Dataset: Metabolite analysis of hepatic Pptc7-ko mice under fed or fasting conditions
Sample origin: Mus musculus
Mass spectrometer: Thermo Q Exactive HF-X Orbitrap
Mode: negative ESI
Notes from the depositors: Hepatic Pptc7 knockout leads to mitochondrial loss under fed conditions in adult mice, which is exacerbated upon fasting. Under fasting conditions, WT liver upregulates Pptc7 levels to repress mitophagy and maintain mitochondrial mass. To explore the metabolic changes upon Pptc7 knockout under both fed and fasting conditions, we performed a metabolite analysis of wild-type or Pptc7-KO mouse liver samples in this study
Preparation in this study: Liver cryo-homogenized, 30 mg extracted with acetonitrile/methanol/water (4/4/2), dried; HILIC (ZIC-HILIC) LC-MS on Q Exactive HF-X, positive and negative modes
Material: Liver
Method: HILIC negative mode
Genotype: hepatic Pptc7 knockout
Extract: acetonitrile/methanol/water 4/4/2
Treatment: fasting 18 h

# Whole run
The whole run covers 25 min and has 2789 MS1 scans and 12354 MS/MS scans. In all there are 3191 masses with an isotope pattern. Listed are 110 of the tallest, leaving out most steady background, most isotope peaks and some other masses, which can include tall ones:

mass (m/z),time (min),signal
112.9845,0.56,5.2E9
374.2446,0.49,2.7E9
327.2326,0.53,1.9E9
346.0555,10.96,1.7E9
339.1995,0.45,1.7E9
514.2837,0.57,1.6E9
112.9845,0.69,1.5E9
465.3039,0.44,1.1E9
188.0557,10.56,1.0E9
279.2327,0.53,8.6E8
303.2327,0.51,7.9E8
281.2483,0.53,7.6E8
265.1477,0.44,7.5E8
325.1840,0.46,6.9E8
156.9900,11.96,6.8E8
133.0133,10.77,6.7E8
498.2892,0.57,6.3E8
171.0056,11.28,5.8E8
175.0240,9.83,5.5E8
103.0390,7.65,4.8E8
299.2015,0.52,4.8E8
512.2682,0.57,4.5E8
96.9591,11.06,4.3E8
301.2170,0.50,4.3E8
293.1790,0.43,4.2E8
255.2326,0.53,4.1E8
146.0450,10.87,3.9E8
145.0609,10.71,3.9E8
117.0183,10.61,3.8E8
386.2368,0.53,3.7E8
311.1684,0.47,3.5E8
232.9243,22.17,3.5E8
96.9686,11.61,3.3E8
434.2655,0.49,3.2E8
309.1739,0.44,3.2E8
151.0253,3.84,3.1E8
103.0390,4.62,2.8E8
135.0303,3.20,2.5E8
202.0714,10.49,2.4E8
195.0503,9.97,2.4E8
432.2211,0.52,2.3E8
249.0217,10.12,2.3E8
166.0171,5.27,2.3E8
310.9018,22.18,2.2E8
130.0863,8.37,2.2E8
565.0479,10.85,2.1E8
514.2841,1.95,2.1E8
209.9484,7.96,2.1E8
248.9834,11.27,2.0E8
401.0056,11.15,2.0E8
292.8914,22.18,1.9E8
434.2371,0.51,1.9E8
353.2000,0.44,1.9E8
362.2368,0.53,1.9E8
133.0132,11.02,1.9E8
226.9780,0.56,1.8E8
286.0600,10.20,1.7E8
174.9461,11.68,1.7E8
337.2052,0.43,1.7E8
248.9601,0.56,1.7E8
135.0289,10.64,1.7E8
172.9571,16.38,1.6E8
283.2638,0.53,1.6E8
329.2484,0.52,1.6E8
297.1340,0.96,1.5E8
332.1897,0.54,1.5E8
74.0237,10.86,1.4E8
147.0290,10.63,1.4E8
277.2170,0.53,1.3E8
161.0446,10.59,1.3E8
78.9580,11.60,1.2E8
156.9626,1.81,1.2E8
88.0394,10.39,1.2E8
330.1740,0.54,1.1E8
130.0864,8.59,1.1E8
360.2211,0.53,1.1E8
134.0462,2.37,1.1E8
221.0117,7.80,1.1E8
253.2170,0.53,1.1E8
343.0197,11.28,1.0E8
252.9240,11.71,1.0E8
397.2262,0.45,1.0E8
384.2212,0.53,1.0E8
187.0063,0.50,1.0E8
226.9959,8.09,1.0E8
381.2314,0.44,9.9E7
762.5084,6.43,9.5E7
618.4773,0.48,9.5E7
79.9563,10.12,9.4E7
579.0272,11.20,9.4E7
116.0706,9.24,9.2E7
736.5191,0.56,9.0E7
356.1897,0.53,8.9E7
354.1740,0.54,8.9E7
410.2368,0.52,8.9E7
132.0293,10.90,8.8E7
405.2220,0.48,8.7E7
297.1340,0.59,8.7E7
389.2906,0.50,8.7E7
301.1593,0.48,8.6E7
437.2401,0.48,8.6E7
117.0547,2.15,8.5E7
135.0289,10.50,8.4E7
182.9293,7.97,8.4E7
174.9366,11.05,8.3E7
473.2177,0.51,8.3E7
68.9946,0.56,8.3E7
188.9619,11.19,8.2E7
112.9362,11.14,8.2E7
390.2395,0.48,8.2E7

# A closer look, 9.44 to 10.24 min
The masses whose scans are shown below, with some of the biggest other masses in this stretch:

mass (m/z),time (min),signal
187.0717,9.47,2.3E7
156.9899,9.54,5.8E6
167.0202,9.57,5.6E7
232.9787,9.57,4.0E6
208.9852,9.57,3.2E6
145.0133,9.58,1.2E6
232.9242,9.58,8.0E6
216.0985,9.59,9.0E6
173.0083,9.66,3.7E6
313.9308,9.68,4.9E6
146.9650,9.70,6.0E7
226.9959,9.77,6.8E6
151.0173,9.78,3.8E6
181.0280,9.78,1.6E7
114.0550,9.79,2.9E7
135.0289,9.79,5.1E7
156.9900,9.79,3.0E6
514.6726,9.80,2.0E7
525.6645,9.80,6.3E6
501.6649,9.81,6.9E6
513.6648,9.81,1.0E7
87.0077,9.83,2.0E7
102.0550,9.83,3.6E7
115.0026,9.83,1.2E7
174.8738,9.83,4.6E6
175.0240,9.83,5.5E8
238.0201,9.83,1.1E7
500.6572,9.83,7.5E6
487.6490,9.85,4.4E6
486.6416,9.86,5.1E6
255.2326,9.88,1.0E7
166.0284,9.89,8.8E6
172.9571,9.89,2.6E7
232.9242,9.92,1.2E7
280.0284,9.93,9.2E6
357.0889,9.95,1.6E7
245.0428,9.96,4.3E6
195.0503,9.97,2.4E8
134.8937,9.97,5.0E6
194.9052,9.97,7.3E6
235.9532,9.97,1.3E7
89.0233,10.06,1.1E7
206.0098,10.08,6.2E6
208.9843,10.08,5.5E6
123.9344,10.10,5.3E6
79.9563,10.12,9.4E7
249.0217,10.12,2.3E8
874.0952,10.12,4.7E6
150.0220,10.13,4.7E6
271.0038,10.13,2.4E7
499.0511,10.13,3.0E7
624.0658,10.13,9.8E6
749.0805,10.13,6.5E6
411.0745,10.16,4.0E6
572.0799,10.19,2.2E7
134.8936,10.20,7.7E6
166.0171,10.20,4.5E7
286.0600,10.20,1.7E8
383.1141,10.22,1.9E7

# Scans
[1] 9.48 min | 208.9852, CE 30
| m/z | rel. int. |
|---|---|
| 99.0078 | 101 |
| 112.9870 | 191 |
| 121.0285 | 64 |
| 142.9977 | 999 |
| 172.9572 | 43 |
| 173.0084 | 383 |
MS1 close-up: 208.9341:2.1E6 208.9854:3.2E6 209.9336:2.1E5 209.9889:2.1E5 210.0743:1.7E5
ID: Assigned ions: 173.0084 C6H5O6-, 142.9977 C5H3O5-. [M+Cl]- of C6H6O6, probably Dehydroascorbic acid, O=C1OC(C(O)CO)C(=O)C1=O.
Structure candidates for C6H6O6 [M+Cl]-, most likely first:
- Dehydroascorbic acid, O=C1OC(C(O)CO)C(=O)C1=O: 0.80
- other: 0.20

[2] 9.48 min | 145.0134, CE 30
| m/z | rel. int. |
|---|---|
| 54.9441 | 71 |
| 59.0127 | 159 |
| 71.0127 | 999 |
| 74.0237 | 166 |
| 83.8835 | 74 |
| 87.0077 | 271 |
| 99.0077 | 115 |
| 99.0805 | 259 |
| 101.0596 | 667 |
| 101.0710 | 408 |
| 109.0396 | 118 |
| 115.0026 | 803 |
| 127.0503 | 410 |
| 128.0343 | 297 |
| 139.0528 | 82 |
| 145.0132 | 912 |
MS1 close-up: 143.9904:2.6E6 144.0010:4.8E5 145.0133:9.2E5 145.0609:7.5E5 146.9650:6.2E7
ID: Tentative composition C5H5O5-. This scan alone may not settle the call. The spectrum may be mixed.

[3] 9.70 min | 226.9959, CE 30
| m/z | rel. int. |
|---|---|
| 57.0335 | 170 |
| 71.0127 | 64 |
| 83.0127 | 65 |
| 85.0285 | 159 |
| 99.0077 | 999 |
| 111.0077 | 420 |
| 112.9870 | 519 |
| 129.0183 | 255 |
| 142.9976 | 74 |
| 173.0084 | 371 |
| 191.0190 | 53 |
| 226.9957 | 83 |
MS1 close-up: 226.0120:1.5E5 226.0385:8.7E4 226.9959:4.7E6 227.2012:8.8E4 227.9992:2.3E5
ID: Peaks explained: 112.9870 C4HO4-, 99.0077 C4H3O3-. C6H8ClO7-; most likely C6H9ClO7 as [M-H]-. No structure assigned.
Structure candidates, most likely first:
- O=C1OC(C(O)CO)C2(O)OC12O as [M+Cl]-: 0.08
- 5-[(1S)-1,2-dihydroxyethyl]-4-hydroperoxyoxolane-2,3-dione, O=C1OC(C(O)CO)C(OO)C1=O as [M+Cl]-: 0.07
- 5-[(1S)-1,2-dihydroxyethyl]-3,3-dihydroxyoxolane-2,4-dione, O=C1OC(C(O)CO)C(=O)C1(O)O as [M+Cl]-: 0.06
- O=C(O)C(O)C(O)C(Cl)C(O)C(=O)O as [M-H]- (in silico): 0.04
- other: 0.75

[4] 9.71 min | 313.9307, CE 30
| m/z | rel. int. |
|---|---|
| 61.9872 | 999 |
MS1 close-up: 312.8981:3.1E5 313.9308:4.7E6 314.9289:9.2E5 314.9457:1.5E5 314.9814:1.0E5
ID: Likely inorganic or metal-containing ion.

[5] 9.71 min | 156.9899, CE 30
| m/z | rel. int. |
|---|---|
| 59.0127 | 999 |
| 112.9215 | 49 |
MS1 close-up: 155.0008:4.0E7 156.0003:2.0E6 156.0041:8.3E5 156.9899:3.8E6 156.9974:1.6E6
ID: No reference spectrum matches. No formula scored well. Precursor loses H3PO4 to 59.0127.

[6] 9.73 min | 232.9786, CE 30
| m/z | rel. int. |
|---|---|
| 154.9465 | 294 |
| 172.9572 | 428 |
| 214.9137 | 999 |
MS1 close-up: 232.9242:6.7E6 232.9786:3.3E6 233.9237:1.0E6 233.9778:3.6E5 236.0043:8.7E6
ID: Likely inorganic or metal-containing ion. The spectrum may be mixed.

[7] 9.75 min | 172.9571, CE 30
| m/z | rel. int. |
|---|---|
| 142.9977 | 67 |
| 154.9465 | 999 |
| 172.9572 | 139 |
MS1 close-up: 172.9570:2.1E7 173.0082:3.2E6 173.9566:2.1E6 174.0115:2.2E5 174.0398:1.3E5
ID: Likely inorganic or metal-containing ion.

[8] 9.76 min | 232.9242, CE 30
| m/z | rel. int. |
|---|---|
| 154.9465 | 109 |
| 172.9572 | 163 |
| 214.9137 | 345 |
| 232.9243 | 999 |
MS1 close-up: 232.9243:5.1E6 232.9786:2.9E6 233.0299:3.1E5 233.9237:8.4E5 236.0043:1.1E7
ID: Likely inorganic or metal-containing ion.

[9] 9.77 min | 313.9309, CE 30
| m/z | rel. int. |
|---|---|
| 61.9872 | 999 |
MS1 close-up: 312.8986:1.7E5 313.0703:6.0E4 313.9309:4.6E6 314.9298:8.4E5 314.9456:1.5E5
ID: Likely inorganic or metal-containing ion.

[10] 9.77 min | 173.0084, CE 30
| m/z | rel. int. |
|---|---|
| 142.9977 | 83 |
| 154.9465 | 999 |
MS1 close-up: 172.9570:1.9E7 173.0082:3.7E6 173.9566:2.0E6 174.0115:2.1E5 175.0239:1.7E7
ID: Ion formula C6H5O6-; adduct and structure open. This scan alone may not settle the call. Some main peaks are unassigned, so the spectrum may be mixed. The spectrum may be mixed.

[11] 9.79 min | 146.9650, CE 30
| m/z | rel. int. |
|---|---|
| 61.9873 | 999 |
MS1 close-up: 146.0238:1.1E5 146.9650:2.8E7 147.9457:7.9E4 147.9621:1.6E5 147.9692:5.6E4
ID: Likely inorganic or metal-containing ion.

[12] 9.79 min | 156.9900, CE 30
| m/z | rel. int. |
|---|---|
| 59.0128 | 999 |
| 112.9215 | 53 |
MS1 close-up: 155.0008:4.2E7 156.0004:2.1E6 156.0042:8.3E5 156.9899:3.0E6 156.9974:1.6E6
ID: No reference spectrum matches. No formula scored well. Precursor loses H3PO4 to 59.0128.

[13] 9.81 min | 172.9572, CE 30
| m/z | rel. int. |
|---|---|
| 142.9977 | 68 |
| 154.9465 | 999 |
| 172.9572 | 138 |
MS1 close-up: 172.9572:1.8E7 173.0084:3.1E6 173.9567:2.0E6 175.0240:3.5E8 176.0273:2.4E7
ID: Likely inorganic or metal-containing ion.

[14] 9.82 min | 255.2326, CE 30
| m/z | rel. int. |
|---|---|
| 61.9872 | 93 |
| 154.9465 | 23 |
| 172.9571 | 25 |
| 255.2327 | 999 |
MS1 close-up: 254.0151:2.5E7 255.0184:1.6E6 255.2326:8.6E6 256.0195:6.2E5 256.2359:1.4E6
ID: Ion formula C16H31O2-; adduct and structure open.

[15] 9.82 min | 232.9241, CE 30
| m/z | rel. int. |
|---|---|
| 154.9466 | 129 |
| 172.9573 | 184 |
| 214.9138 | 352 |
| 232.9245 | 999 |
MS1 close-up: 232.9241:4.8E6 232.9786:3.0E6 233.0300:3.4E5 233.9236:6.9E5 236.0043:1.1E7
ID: Likely inorganic or metal-containing ion.

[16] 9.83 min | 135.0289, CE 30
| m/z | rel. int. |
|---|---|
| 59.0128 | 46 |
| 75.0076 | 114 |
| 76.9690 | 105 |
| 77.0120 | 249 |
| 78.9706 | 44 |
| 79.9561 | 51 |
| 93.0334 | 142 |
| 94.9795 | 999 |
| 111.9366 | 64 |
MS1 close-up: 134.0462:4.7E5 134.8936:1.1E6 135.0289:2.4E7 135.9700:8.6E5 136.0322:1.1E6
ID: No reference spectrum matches. No formula scored well. Precursor loses C2H4O2 to 75.0076.

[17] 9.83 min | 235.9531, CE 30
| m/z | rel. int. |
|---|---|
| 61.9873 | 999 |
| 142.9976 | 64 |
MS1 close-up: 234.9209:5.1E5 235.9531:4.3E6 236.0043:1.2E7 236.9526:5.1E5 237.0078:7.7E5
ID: Likely inorganic or metal-containing ion. This scan alone may not settle the call. The spectrum may be mixed.

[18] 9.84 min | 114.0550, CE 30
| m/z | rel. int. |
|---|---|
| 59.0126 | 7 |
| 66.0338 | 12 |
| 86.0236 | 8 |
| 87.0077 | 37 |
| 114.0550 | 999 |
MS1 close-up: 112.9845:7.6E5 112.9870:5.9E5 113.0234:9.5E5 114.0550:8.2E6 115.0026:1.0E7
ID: Assigned ions: 86.0236 C3H4NO2-, 66.0338 C4H4N-, 59.0126 C2H3O2-. C5H8NO2-; most likely C5H9NO2 as [M-H]-. No structure assigned.

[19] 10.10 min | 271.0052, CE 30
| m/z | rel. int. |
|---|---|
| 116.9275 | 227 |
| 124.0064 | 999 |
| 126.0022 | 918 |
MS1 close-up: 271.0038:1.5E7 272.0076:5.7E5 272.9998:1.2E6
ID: Tentative composition C4H12N2NaO6S2-. Another ion of the same compound would help confirm this. Some main peaks are unassigned, so the spectrum may be mixed.

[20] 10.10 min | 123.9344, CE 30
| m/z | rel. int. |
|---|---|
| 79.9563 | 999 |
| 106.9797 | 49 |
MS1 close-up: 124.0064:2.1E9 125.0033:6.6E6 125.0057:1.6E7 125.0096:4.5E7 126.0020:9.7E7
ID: Likely inorganic or metal-containing ion. The spectrum may be mixed.

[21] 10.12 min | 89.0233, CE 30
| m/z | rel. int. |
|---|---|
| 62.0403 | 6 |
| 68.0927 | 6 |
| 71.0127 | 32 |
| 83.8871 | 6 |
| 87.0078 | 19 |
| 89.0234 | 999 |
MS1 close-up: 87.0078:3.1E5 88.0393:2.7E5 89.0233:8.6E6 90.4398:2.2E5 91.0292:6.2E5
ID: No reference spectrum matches. No formula scored well. Precursor loses H2O to 71.0127.

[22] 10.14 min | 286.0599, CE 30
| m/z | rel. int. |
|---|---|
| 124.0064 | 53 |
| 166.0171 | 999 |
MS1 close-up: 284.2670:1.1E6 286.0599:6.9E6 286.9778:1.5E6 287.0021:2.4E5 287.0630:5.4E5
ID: Assigned product ions: 166.0171 C4H8NO4S-, 124.0064 C2H6NO3S-. C8H16NO8S-; most likely C8H17NO8S as [M-H]-. No structure assigned.
Structure candidates for C8H17NO8S [M-H]-, most likely first:
- O=S(=O)(O)CCNC1OC(CO)C(O)C(O)C1O: 0.11
- O=CC(NCCS(=O)(=O)O)C(O)C(O)C(O)CO (in silico): 0.06
- O=C(CNCCS(=O)(=O)O)C(O)C(O)C(O)CO: 0.04
- other: 0.79

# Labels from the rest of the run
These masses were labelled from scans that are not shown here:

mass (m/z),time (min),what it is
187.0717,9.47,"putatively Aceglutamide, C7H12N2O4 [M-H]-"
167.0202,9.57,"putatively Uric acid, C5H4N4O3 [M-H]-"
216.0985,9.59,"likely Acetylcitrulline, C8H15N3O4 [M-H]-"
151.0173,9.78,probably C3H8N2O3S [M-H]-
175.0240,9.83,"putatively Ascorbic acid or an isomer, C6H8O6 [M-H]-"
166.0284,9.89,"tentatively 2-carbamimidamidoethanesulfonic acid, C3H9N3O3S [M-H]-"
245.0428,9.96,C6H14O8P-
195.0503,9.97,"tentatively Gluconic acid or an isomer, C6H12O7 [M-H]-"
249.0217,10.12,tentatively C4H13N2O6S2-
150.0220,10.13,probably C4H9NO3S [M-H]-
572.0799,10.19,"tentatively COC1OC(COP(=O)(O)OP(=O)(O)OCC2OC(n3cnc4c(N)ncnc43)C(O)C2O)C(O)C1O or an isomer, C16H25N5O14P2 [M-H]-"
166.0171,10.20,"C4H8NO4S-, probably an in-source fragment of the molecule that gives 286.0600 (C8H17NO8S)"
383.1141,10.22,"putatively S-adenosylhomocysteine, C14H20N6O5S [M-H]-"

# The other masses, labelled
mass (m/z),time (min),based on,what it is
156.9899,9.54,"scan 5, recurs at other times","not assigned (perhaps background, or a peak's tail)"
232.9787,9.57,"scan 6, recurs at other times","probably an inorganic or metal-containing ion (perhaps background, or a peak's tail)"
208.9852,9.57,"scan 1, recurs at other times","likely Dehydroascorbic acid, C6H6O6 [M+Cl]- (perhaps background, or a peak's tail)"
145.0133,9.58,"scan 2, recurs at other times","tentatively C5H5O5- (the spectrum may be mixed) (perhaps background, or a peak's tail)"
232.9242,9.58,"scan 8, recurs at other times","probably an inorganic or metal-containing ion (perhaps background, or a peak's tail)"
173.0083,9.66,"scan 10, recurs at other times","probably C6H5O6- (the spectrum may be mixed) (perhaps background, or a peak's tail)"
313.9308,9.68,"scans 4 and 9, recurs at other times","probably an inorganic or metal-containing ion (perhaps background, or a peak's tail)"
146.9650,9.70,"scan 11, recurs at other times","probably an inorganic or metal-containing ion (perhaps background, or a peak's tail)"
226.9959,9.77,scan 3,probably C6H9ClO7 [M-H]-
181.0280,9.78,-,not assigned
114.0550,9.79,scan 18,probably C5H9NO2 [M-H]-
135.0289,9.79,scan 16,not assigned
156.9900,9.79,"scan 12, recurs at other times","not assigned (perhaps background, or a peak's tail)"
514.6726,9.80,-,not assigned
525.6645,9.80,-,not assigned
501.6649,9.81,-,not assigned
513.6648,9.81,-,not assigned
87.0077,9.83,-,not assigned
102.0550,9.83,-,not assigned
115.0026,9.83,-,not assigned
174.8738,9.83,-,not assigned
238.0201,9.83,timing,probably [M+NO3]- of the molecule that gives 175.0240 (putatively Ascorbic acid or an isomer)
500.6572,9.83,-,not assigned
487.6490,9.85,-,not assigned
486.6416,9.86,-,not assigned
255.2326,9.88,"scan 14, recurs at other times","probably C16H31O2- (perhaps background, or a peak's tail)"
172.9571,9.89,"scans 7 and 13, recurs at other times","probably an inorganic or metal-containing ion (perhaps background, or a peak's tail)"
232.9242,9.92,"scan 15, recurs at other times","probably an inorganic or metal-containing ion (perhaps background, or a peak's tail)"
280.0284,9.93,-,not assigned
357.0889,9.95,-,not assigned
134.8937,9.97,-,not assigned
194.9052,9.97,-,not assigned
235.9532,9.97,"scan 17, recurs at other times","probably an inorganic or metal-containing ion (perhaps background, or a peak's tail)"
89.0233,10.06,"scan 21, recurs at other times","not assigned (perhaps background, or a peak's tail)"
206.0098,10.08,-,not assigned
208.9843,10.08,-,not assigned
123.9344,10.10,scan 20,probably an inorganic or metal-containing ion
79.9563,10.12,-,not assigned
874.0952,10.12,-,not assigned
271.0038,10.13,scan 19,tentatively C4H12N2NaO6S2- (the spectrum may be mixed)
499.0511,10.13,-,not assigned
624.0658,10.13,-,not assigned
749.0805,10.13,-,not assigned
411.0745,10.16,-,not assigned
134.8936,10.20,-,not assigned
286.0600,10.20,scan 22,probably C8H17NO8S [M-H]-

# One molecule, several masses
- At 9.83 min, 2 masses probably come from one molecule, putatively Ascorbic acid or an isomer (C6H8O6): 175.0240 [M-H]- and 238.0201 [M+NO3]-.
- At 10.20 min, 2 masses probably come from one molecule, C8H17NO8S: 286.0600 [M-H]- and 166.0171 fragment.